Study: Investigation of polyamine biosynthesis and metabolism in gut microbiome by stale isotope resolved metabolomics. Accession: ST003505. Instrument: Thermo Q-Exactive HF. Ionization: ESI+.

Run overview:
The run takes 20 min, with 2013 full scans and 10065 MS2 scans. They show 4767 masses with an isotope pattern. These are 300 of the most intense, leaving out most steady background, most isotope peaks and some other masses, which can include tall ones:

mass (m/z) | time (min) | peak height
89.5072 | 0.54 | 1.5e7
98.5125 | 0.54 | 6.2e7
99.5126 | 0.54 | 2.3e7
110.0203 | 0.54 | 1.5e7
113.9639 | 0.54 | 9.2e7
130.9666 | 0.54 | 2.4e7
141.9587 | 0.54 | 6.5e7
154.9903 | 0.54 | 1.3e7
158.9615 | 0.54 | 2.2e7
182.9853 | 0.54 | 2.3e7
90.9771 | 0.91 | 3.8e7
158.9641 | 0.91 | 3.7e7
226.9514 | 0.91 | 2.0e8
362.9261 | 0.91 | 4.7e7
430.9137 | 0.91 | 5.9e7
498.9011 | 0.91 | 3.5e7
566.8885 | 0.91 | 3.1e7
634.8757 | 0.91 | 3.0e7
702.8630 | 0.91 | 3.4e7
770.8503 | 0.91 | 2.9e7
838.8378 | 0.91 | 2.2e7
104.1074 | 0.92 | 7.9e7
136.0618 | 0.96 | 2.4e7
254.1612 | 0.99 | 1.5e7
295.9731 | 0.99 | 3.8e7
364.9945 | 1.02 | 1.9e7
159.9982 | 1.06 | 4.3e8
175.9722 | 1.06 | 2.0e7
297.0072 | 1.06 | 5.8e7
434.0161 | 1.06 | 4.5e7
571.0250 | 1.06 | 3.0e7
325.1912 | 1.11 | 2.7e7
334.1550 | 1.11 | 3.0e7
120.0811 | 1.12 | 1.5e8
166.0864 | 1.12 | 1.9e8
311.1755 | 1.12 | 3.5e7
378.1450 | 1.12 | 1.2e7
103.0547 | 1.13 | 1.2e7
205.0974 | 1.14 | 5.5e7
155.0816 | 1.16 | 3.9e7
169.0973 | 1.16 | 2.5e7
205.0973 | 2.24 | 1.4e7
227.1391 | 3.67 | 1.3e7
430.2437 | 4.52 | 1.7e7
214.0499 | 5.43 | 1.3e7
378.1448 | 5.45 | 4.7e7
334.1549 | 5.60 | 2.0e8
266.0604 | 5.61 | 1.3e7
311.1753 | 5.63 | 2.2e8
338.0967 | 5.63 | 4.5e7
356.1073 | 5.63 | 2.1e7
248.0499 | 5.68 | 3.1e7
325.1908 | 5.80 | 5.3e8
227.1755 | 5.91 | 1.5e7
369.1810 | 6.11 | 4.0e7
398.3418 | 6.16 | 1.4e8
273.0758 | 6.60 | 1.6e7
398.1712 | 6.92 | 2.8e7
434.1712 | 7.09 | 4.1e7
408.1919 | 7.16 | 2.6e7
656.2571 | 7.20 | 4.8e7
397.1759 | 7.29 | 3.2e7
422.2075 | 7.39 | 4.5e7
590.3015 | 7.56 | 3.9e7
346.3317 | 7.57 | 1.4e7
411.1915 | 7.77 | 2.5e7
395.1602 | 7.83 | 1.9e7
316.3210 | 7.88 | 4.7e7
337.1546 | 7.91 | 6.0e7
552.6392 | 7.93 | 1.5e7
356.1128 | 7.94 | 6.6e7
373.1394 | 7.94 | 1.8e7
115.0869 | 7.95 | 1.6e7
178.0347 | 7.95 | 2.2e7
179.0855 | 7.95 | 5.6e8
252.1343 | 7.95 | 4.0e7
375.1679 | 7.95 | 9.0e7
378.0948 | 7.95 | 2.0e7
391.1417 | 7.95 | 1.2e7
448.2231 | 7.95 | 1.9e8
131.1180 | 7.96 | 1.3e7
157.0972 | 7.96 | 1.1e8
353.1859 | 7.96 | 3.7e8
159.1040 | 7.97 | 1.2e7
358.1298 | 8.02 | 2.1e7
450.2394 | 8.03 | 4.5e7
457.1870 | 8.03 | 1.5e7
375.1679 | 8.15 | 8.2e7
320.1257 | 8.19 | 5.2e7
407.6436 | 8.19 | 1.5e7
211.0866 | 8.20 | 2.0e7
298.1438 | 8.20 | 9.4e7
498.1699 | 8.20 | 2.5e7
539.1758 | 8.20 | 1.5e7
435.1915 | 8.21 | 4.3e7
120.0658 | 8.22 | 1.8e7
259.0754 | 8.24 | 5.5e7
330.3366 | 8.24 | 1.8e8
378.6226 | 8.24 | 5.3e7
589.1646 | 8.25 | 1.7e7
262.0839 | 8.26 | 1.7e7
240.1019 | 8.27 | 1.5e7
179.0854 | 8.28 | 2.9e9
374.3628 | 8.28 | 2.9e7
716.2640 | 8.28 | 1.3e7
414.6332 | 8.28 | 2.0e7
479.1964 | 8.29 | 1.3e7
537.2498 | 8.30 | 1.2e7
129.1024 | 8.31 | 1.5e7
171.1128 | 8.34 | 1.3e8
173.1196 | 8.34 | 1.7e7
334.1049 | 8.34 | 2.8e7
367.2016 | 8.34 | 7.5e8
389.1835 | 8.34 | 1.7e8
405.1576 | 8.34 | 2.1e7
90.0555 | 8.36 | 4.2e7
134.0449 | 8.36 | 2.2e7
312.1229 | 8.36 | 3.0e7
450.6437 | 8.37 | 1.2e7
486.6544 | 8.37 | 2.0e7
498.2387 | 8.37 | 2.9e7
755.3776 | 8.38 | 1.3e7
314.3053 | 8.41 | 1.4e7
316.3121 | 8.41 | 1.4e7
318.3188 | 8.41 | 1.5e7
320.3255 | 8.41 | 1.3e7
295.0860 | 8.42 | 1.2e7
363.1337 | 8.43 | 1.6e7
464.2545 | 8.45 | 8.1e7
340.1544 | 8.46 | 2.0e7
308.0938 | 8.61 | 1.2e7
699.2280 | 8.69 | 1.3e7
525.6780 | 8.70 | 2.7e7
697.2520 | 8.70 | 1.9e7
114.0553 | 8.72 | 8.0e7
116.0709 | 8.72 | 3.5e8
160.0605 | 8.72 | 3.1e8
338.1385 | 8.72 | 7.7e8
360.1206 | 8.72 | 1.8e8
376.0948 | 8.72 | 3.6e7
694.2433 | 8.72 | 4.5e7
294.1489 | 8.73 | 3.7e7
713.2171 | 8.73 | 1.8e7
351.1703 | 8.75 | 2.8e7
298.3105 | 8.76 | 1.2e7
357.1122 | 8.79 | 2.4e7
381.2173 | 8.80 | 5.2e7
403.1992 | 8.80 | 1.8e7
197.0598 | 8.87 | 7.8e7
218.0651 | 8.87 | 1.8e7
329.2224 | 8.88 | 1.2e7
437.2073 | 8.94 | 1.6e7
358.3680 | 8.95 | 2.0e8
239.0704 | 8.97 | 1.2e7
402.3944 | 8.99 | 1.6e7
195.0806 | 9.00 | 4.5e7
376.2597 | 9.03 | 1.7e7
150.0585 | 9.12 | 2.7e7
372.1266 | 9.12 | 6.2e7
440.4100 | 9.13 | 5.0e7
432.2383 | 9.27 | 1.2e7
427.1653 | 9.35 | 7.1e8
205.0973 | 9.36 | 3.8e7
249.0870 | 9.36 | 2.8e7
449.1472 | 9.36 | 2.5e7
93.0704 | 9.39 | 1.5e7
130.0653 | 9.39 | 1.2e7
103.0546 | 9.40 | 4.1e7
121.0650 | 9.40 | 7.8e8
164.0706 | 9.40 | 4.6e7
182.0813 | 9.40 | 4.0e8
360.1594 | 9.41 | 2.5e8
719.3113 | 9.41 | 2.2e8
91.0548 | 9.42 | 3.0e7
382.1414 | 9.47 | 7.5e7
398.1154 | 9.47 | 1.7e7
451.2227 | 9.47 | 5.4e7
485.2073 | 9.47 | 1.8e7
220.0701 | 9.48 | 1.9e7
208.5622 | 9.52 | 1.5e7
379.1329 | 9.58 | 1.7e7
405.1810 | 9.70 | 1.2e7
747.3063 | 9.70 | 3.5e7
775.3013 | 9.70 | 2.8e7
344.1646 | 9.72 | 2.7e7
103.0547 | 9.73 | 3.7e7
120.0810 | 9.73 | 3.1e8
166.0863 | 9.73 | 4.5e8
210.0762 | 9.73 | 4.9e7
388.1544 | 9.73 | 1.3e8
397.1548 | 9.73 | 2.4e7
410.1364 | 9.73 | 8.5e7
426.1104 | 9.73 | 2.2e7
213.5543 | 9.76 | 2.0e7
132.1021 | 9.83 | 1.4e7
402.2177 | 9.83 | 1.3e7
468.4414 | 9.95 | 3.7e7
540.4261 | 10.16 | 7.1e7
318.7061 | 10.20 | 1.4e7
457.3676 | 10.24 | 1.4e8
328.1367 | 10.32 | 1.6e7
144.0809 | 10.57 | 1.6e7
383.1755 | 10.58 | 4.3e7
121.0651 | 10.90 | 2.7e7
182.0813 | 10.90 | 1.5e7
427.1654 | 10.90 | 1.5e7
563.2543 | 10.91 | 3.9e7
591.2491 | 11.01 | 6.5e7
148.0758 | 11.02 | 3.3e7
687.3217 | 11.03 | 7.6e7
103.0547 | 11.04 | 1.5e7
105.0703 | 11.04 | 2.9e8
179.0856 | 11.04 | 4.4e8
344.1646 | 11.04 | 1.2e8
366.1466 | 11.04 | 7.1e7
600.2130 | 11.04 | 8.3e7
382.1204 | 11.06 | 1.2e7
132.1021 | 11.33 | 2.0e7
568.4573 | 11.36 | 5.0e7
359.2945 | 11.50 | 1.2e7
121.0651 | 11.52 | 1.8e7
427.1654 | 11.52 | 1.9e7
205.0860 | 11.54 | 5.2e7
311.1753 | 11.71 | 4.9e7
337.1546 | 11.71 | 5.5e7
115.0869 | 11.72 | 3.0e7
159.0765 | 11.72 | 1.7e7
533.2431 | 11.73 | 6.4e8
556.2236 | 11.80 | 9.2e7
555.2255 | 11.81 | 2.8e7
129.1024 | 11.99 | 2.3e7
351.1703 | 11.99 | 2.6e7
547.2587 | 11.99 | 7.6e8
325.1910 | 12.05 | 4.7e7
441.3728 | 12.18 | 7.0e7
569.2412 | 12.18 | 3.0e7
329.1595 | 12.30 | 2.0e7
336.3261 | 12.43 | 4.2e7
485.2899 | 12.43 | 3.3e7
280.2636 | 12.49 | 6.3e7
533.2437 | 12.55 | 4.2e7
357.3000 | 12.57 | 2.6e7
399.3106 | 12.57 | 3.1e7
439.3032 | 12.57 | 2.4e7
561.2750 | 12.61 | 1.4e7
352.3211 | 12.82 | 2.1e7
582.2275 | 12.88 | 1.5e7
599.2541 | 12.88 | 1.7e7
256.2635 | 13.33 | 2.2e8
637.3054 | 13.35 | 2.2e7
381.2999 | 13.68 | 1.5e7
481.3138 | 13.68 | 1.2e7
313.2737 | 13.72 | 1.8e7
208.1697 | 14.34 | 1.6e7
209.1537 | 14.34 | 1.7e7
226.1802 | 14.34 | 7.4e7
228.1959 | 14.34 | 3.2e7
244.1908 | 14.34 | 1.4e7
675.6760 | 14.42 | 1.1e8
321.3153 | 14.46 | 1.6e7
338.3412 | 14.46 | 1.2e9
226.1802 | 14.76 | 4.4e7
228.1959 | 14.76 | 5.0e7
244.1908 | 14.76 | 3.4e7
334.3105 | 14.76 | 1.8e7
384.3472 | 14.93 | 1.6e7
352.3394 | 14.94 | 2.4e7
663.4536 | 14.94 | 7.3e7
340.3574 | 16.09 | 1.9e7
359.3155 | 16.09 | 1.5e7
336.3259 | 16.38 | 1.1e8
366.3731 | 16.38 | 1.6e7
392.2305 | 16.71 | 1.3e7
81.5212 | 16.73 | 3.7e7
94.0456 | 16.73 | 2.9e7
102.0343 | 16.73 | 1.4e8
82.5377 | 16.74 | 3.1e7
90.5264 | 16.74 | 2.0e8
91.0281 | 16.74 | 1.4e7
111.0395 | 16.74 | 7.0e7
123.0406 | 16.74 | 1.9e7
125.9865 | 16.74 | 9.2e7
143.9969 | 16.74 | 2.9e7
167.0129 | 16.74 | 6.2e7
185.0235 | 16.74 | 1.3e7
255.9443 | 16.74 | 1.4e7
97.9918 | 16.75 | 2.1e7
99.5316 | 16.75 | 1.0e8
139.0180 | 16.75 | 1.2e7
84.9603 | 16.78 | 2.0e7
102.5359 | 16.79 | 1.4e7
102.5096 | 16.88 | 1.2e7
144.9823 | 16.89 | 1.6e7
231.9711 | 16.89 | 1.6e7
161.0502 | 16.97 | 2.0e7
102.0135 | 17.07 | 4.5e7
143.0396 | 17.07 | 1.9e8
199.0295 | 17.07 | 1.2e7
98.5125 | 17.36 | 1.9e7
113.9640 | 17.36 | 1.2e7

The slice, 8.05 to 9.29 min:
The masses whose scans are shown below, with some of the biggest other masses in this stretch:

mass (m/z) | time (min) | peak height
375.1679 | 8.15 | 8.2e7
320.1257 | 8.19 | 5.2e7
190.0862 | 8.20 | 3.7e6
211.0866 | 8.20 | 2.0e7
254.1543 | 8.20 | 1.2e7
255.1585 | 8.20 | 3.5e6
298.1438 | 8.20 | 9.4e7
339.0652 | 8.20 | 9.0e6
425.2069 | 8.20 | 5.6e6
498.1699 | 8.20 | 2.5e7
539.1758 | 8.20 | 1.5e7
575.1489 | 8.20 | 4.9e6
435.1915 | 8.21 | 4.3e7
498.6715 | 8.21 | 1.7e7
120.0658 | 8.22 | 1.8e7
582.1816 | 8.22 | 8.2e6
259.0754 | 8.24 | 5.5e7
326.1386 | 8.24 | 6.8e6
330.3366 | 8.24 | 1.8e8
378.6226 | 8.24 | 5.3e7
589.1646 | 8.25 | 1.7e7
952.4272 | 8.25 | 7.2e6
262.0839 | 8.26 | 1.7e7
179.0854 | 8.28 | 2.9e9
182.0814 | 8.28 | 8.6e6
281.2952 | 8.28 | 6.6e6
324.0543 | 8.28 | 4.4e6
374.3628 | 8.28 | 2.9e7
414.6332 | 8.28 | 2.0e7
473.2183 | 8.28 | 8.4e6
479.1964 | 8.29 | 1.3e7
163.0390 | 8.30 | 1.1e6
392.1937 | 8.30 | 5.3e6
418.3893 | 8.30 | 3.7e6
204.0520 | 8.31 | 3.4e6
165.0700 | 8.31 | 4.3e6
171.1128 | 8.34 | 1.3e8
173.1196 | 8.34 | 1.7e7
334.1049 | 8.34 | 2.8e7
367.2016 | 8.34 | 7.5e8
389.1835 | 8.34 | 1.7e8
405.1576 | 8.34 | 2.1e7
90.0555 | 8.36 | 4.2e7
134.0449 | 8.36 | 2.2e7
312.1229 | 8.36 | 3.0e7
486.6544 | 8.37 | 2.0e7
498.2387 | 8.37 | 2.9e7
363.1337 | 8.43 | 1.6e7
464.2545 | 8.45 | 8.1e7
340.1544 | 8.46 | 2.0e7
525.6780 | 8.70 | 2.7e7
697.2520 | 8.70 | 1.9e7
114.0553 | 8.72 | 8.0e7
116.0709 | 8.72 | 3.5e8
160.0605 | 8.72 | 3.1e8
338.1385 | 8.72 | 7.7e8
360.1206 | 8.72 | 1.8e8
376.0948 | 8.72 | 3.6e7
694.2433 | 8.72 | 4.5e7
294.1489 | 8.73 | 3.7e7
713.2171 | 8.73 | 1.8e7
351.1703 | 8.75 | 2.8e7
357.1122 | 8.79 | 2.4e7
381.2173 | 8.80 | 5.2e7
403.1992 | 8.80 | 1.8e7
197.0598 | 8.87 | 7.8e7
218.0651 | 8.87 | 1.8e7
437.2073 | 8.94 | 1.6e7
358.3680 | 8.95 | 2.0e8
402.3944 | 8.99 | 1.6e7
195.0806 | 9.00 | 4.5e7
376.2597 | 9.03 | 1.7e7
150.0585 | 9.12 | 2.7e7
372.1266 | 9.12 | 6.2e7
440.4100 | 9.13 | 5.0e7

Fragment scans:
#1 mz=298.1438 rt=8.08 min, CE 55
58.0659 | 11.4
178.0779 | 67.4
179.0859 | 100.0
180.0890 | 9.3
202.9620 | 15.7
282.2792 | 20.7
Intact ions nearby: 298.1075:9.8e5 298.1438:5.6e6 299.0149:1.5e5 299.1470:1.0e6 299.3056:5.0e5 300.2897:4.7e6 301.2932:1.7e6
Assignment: Ion formula C18H20NO3+; adduct and structure open. (p = 0.99). Likely class: Fluorenes.
Chance of each structure: 9H-fluoren-9-ylmethyl N-(1-hydroxypropan-2-yl)carbamate, CC(CO)NC(=O)OCC1c2ccccc2-c2ccccc21 as [M+H]+: 0.13; 9H-fluoren-9-ylmethyl prop-2-enyl carbonate, C=CCOC(=O)OCC1c2ccccc2-c2ccccc21 as [M+NH4]+: 0.08; none of these: 0.79
Peak formulas, by exact mass: 58.0659 C3H8N+; 178.0779 C14H10+•; 179.0859 C14H11+

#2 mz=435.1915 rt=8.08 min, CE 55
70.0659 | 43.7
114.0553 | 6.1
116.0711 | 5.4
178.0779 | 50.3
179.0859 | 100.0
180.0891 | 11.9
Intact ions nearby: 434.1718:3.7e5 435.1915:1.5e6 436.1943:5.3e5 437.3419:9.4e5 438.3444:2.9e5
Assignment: Ion formula C25H27N2O5+; adduct and structure open. (p = 0.99). Likely class: Fluorenes.
Peak formulas, by exact mass: 70.0659 C4H8N+; 114.0553 C5H8NO2+; 116.0711 C5H10NO2+; 178.0779 C14H10+•; 179.0859 C14H11+

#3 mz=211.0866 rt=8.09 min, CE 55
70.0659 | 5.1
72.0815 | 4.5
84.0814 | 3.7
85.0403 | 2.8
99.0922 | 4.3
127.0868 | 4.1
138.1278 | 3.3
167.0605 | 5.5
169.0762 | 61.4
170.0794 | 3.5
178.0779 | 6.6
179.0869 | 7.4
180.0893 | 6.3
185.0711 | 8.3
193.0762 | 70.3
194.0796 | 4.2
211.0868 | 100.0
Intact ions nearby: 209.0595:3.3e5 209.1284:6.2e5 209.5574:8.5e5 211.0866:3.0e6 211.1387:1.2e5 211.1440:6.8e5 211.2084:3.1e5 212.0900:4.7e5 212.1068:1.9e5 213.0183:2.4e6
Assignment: [M+H]+ of C13H10N2O. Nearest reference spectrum 1-acetyl beta carboline, CC(=O)c1nccc2c1[nH]c1ccccc12; the fit is partial, so an isomer is as likely. Belongs to Harmala alkaloids.
Peak formulas, by exact mass: 167.0605 C11H7N2+ (loss of C2H4O); 169.0762 C11H9N2+ (loss of C2H2O); 185.0711 C11H9N2O+ (loss of C2H2); 193.0762 C13H9N2+ (loss of H2O); 211.0868 C13H11N2O+ precursor

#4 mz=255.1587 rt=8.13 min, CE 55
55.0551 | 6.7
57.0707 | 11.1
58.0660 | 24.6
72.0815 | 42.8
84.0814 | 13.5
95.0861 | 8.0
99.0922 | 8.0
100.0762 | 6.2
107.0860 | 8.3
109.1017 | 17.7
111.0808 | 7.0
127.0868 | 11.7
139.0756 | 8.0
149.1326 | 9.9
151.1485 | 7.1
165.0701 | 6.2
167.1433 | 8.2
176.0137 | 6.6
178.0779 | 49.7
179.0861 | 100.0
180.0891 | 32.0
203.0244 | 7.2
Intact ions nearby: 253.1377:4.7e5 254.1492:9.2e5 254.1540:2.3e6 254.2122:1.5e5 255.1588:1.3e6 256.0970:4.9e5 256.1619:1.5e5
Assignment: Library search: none. Formula: undetermined. Neutral losses: C6H10O4 to 109.1017. By mass alone: 167.1433 C11H19O+, 151.1485 C11H19+, 149.1326 C11H17+, 111.0808 C7H11O+, 109.1017 C8H13+, 107.0860 C8H11+, 99.0922 C5H11N2+, 95.0861 C7H11+, 84.0814 C5H10N+, 72.0815 C4H10N+.

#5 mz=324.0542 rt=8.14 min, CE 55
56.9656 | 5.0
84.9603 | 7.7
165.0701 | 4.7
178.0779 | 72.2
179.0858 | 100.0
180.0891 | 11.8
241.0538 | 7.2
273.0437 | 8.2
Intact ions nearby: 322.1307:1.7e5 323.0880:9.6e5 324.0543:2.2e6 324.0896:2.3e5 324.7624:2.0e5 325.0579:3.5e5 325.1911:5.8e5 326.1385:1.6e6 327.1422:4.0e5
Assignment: Reads as calcium adduct ion (CaC16H14NO4+). (p = 0.53)

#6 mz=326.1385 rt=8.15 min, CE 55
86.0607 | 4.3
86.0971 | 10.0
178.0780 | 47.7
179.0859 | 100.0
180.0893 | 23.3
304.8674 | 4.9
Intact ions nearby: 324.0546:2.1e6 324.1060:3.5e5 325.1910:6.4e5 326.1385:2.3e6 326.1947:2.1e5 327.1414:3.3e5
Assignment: Tentative composition C19H20NO4+. (p = 0.82). Likely class: Fluorenes.
Peak formulas, by exact mass: 86.0607 C4H8NO+; 86.0971 C5H12N+; 178.0780 C14H10+•; 179.0859 C14H11+

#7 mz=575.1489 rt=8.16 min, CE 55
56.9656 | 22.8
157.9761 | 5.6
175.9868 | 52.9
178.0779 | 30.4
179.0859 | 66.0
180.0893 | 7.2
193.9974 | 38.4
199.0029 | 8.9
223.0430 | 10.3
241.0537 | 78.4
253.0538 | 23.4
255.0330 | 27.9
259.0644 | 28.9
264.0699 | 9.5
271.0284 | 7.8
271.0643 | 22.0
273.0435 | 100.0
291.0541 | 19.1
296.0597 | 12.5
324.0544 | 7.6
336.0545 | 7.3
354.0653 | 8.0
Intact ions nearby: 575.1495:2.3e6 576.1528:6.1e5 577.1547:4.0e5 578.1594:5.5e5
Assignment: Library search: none. Formula candidates: C30H27N2O8S+ 0.16.

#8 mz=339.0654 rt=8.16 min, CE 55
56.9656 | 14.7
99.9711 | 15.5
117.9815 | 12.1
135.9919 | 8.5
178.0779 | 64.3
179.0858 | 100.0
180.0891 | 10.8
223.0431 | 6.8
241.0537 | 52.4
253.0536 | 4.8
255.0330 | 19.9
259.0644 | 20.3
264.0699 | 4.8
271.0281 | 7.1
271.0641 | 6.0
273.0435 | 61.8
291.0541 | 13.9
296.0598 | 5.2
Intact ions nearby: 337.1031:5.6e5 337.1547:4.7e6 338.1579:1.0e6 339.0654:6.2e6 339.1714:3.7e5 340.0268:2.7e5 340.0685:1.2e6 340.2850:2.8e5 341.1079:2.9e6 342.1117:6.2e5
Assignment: Reads as calcium adduct ion (CaC16H15N2O4+). (p = 0.50)

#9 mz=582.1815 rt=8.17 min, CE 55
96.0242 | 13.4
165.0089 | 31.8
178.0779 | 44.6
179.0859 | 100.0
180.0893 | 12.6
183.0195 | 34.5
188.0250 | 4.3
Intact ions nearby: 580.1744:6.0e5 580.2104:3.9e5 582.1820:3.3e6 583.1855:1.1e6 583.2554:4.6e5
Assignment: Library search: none. Formula: undetermined.

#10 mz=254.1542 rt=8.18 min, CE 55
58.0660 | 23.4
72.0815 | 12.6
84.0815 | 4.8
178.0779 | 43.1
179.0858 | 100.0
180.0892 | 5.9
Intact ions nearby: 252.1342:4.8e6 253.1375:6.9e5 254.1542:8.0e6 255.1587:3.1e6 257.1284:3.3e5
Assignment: Ion formula C17H20NO+; adduct and structure open. (p = 0.98).
Peak formulas, by exact mass: 58.0660 C3H8N+; 72.0815 C4H10N+; 84.0815 C5H10N+; 178.0779 C14H10+•; 179.0858 C14H11+ (loss of C3H9NO)

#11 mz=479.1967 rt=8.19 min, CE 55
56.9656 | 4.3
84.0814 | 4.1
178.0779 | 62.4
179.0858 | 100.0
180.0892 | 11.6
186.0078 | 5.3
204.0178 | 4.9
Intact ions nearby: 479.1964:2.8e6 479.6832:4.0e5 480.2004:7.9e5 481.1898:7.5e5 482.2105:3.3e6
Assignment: Tentative composition C30H27N2O4+. (p = 0.51).
Peak formulas, by exact mass: 84.0814 C5H10N+; 178.0779 C14H10+•; 179.0858 C14H11+

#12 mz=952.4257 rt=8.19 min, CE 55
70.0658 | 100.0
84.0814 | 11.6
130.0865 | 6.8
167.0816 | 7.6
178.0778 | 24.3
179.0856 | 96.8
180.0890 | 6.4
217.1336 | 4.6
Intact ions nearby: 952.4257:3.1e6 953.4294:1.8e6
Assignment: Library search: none. Formula: undetermined. By mass alone: 130.0865 C6H12NO2+, 84.0814 C5H10N+, 70.0658 C4H8N+. Commonly read as 70.0658 (proline immonium), though other structures fit.

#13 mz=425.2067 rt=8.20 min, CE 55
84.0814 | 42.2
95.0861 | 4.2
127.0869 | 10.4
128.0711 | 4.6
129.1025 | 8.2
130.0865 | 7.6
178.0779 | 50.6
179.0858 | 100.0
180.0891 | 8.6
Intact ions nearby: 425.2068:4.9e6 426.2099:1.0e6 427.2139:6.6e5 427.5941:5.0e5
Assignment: C24H29N2O5+; most likely C24H28N2O5 as [M+H]+. No structure assigned. (p = 0.92). Likely class: Fluorenes.
Peak formulas, by exact mass: 84.0814 C5H10N+; 95.0861 C7H11+; 127.0869 C6H11N2O+; 128.0711 C6H10NO2+; 129.1025 C6H13N2O+; 130.0865 C6H12NO2+; 178.0779 C14H10+•; 179.0858 C14H11+

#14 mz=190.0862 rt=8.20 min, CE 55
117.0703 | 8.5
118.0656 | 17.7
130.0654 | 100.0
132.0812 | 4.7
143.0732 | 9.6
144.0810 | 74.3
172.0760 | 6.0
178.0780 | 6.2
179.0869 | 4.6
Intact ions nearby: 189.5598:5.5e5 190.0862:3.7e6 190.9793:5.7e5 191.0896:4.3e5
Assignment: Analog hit: 2-hydroxy-3-(1H-indol-3-yl)butanoic acid | CC(c1c[nH]c2ccccc12)C(O)C(=O)O | [M+H]+ | delta -30.0106 | -CH2O. (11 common, 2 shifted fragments) Likely C11H11NO2, observed as [M+H]+. Treat the relationship as a lead only.
Peak formulas, by exact mass: 118.0656 C8H8N+ (loss of C3H4O2); 130.0654 C9H8N+ (loss of C2H4O2); 132.0812 C9H10N+ (loss of C2H2O2); 144.0810 C10H10N+ (loss of CH2O2); 172.0760 C11H10NO+ (loss of H2O)

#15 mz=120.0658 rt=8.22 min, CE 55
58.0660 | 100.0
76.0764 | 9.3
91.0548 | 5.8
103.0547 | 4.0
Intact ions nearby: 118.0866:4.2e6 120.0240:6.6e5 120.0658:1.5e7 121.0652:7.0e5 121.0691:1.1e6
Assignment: Ion formula C4H10NO3+; adduct and structure open. (p = 1.00). Likely class: Carboxylic acids and derivatives.
Chance of each structure for C4H9NO3 [M+H]+: 2-hydroxy-N,N-dimethyl-2-oxoethanamine oxide, C[N+](C)([O-])CC(=O)O (in silico): 0.07; 2-[hydroxy(methyl)amino]propanoic acid, CC(C(=O)O)N(C)O (in silico): 0.04; none of these: 0.89
Peak formulas, by exact mass: 58.0660 C3H8N+ (loss of CH2O3); 76.0764 C3H10NO+ (loss of CO2)

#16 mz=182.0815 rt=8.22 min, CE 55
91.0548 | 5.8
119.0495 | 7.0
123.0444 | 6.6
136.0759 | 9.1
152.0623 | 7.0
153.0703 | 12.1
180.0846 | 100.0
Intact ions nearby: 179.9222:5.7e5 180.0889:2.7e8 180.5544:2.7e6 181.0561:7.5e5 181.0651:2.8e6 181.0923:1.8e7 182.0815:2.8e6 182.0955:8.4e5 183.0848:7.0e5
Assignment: Tentative composition C9H12NO3+. Much of the strong signal is not assigned to this ion.

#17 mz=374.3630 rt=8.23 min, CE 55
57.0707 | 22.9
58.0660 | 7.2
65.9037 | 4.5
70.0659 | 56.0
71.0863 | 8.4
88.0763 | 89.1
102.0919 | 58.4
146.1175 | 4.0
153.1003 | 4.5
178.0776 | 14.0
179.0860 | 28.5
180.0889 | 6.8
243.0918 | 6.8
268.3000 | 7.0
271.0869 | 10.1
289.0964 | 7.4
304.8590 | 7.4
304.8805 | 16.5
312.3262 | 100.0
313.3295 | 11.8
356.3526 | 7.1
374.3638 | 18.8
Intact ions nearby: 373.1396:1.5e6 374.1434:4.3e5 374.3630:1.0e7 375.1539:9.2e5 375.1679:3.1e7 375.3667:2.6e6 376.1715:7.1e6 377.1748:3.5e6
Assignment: C22H48NO3+; most likely C22H47NO3 as [M+H]+. No structure assigned. (p = 0.76).
Chance of each structure for C22H47NO3 [M+H]+: 2-[hexadecyl-[2-(2-hydroxyethoxy)ethyl]amino]ethanol, CCCCCCCCCCCCCCCCN(CCO)CCOCCO: 0.48; none of these: 0.52
Peak formulas, by exact mass: 57.0707 C4H9+; 58.0660 C3H8N+; 70.0659 C4H8N+; 71.0863 C5H11+; 88.0763 C4H10NO+; 102.0919 C5H12NO+; 146.1175 C7H16NO2+; 268.3000 C18H38N+; 374.3638 C22H48NO3+ precursor

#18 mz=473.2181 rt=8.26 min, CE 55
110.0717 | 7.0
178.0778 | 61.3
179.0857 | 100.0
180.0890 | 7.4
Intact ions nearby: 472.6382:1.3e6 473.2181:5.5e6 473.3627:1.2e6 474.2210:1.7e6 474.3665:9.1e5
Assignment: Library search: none. Formula candidates: C19H33N6O6S+ 0.09. By mass alone: 110.0717 C5H8N3+.

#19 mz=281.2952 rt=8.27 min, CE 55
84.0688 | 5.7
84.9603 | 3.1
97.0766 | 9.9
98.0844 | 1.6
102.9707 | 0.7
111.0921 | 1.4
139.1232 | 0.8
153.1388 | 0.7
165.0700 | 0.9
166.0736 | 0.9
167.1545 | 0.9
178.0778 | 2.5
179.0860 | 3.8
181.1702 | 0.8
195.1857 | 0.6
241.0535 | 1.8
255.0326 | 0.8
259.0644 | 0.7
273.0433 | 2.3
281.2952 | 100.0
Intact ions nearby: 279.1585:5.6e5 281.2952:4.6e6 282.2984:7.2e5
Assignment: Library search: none. Formula: undetermined. By mass alone: 167.1545 C10H19N2+, 153.1388 C9H17N2+, 139.1232 C8H15N2+, 111.0921 C6H11N2+, 97.0766 C5H9N2+.

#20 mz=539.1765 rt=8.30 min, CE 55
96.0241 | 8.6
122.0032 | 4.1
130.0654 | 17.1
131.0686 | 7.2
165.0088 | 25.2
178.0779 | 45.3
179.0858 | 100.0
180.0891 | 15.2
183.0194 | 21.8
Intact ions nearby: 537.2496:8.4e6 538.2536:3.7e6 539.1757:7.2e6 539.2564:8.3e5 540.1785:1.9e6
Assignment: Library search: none. Formula: undetermined. By mass alone: 130.0654 C9H8N+. Commonly read as 130.0654 (indole methylene), though other structures fit.

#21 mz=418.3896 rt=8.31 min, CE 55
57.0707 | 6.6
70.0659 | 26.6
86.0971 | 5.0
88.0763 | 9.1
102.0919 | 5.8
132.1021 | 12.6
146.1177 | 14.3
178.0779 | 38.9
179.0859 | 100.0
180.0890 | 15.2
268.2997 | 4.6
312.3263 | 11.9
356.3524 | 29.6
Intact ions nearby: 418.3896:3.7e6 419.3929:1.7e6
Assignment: Tentative composition C24H52NO4+.

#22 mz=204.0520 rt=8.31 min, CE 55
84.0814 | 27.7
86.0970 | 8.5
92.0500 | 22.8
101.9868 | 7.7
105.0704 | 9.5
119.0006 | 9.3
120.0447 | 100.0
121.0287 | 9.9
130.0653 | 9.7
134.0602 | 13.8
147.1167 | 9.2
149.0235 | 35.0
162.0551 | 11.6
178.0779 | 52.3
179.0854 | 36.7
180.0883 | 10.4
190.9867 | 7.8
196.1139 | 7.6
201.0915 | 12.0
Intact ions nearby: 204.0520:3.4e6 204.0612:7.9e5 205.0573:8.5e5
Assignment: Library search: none. Formula: undetermined. By mass alone: 149.0235 C8H5O3+, 134.0602 C8H8NO+, 130.0653 C9H8N+, 84.0814 C5H10N+. Commonly read as 149.0235 (phthalate), 84.0814 (lysine or pipecolate immonium), though other structures fit.

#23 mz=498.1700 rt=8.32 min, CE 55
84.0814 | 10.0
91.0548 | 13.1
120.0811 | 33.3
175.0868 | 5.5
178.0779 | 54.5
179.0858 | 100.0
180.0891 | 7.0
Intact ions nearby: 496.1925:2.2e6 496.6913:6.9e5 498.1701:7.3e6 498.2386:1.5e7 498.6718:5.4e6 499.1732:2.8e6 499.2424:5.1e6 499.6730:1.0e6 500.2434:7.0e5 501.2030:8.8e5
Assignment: Reads as multiply charged ion. Another ion of the same compound would help confirm this. (p = 0.90) The spectrum may be mixed.

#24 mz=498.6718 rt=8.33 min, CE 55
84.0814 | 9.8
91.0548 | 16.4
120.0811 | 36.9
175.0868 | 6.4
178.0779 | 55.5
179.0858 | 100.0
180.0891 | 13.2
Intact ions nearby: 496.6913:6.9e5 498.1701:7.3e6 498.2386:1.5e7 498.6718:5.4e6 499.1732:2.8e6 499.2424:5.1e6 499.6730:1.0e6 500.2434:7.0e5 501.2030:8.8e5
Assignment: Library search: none. Formula: undetermined. By mass alone: 120.0811 C8H10N+, 91.0548 C7H7+, 84.0814 C5H10N+. Commonly read as 120.0811 (phenylalanine immonium), 91.0548 (benzyl or tropylium), though other structures fit. The spectrum may be mixed.

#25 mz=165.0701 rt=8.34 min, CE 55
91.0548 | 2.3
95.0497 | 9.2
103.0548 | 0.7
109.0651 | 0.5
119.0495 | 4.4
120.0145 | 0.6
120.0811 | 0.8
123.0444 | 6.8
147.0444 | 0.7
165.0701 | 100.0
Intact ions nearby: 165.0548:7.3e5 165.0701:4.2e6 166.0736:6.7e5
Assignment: Ion formula C13H9+; adduct and structure open. Possibly formed in the source.

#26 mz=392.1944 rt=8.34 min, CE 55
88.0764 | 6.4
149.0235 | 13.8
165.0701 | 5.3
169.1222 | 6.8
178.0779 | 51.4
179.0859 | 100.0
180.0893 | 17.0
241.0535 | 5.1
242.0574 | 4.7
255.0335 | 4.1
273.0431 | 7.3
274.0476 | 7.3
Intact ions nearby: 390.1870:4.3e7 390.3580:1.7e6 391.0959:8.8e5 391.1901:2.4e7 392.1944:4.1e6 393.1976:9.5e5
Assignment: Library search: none. Formula candidates: C21H27N3NaO3+ 0.08. By mass alone: 149.0235 C8H5O3+, 88.0764 C4H10NO+.

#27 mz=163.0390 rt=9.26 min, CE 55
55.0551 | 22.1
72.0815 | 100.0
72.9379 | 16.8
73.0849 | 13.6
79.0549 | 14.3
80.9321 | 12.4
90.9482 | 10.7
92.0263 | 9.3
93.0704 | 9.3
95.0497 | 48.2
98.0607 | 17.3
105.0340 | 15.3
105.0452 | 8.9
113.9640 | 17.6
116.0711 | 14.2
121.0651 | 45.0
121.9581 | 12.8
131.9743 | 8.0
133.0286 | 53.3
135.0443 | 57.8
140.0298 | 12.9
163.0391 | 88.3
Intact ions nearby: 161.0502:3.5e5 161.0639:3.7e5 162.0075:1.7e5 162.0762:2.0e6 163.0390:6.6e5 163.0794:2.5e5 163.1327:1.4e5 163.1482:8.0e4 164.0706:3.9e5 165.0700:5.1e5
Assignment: C9H7O3+; most likely C9H6O3 as [M+H]+. No structure assigned.

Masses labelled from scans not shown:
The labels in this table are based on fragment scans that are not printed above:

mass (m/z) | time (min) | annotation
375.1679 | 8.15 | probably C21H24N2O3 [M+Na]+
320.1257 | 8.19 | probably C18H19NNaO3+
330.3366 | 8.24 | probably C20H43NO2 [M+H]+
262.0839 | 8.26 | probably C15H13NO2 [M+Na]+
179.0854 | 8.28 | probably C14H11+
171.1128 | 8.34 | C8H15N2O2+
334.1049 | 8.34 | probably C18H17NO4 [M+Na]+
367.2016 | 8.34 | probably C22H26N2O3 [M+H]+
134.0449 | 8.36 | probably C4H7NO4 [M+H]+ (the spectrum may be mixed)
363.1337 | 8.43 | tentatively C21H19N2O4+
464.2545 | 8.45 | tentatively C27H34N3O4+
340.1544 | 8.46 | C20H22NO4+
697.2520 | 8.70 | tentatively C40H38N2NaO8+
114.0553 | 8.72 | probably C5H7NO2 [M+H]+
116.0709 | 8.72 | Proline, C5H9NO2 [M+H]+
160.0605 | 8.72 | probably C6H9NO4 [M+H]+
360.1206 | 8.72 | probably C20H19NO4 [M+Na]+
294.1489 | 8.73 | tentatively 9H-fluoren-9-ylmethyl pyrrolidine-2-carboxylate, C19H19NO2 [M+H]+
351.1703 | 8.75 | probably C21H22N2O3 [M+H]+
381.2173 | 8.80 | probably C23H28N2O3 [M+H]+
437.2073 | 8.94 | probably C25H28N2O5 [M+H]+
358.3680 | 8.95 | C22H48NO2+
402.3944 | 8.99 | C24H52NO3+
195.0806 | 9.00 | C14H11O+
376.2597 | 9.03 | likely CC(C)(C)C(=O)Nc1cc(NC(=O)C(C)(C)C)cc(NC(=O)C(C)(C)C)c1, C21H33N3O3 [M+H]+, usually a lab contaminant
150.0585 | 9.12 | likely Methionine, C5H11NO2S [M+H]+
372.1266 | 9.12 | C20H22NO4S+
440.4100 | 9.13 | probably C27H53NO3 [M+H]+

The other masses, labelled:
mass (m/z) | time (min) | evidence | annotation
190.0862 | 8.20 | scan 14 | probably C11H11NO2 [M+H]+
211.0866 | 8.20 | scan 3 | tentatively 1-acetyl beta carboline or an isomer, C13H10N2O [M+H]+
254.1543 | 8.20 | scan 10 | C17H20NO+
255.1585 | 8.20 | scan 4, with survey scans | probably an isotope peak of 254.1543
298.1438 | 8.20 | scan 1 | C18H20NO3+
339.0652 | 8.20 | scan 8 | probably a calcium adduct ion
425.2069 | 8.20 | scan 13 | probably C24H28N2O5 [M+H]+
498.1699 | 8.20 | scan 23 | probably a multiply charged ion
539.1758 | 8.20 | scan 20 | unknown
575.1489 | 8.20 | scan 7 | unknown
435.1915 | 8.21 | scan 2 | C25H27N2O5+
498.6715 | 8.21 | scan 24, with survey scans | probably an isotope peak of 498.1699
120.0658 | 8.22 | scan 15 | C4H10NO3+
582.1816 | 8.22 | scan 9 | unknown
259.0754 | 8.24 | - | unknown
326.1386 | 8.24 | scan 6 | tentatively C19H20NO4+
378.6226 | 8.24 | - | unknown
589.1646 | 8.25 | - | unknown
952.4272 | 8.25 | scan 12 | unknown
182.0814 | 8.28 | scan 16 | tentatively C9H12NO3+ (the spectrum may be mixed)
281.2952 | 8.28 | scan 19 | unknown
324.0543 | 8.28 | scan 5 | probably a calcium adduct ion
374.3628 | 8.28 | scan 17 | probably C22H47NO3 [M+H]+
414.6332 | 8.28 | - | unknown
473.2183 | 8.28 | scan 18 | unknown
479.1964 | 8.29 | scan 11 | tentatively C30H27N2O4+
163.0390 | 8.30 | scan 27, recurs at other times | probably C9H6O3 [M+H]+ (perhaps background, or a peak's tail)
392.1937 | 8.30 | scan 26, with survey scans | probably an isotope peak of 391.1901
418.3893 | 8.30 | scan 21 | tentatively C24H52NO4+
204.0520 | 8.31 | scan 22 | unknown
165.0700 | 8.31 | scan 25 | probably C13H9+
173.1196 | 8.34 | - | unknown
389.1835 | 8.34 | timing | probably [M+Na]+ of the molecule that gives 367.2016 (C22H26N2O3)
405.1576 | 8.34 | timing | probably [M+K]+ of the molecule that gives 367.2016 (C22H26N2O3)
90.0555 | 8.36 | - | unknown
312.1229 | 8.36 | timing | probably [M+H]+ of the molecule that gives 334.1049 (C18H17NO4)
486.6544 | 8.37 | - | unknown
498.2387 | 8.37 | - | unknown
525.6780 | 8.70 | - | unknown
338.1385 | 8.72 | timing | probably [M+H]+ of the molecule that gives 360.1206 (C20H19NO4)
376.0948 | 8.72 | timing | probably [M+K]+ of the molecule that gives 360.1206 (C20H19NO4)
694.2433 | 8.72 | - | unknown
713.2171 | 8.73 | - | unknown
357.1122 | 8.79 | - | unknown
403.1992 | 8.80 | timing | probably [M+Na]+ of the molecule that gives 381.2173 (C23H28N2O3)
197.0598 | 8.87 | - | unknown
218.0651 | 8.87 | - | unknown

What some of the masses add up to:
- At 8.34 min, 3 masses probably come from one molecule, C22H26N2O3: 367.2016 [M+H]+, 389.1835 [M+Na]+ and 405.1576 [M+K]+.
- At 8.34 min, 2 masses probably come from one molecule, C18H17NO4: 334.1049 [M+Na]+ and 312.1229 [M+H]+.
- At 8.72 min, 3 masses probably come from one molecule, C20H19NO4: 360.1206 [M+Na]+, 338.1385 [M+H]+ and 376.0948 [M+K]+.
- At 8.80 min, 2 masses probably come from one molecule, C23H28N2O3: 381.2173 [M+H]+ and 403.1992 [M+Na]+.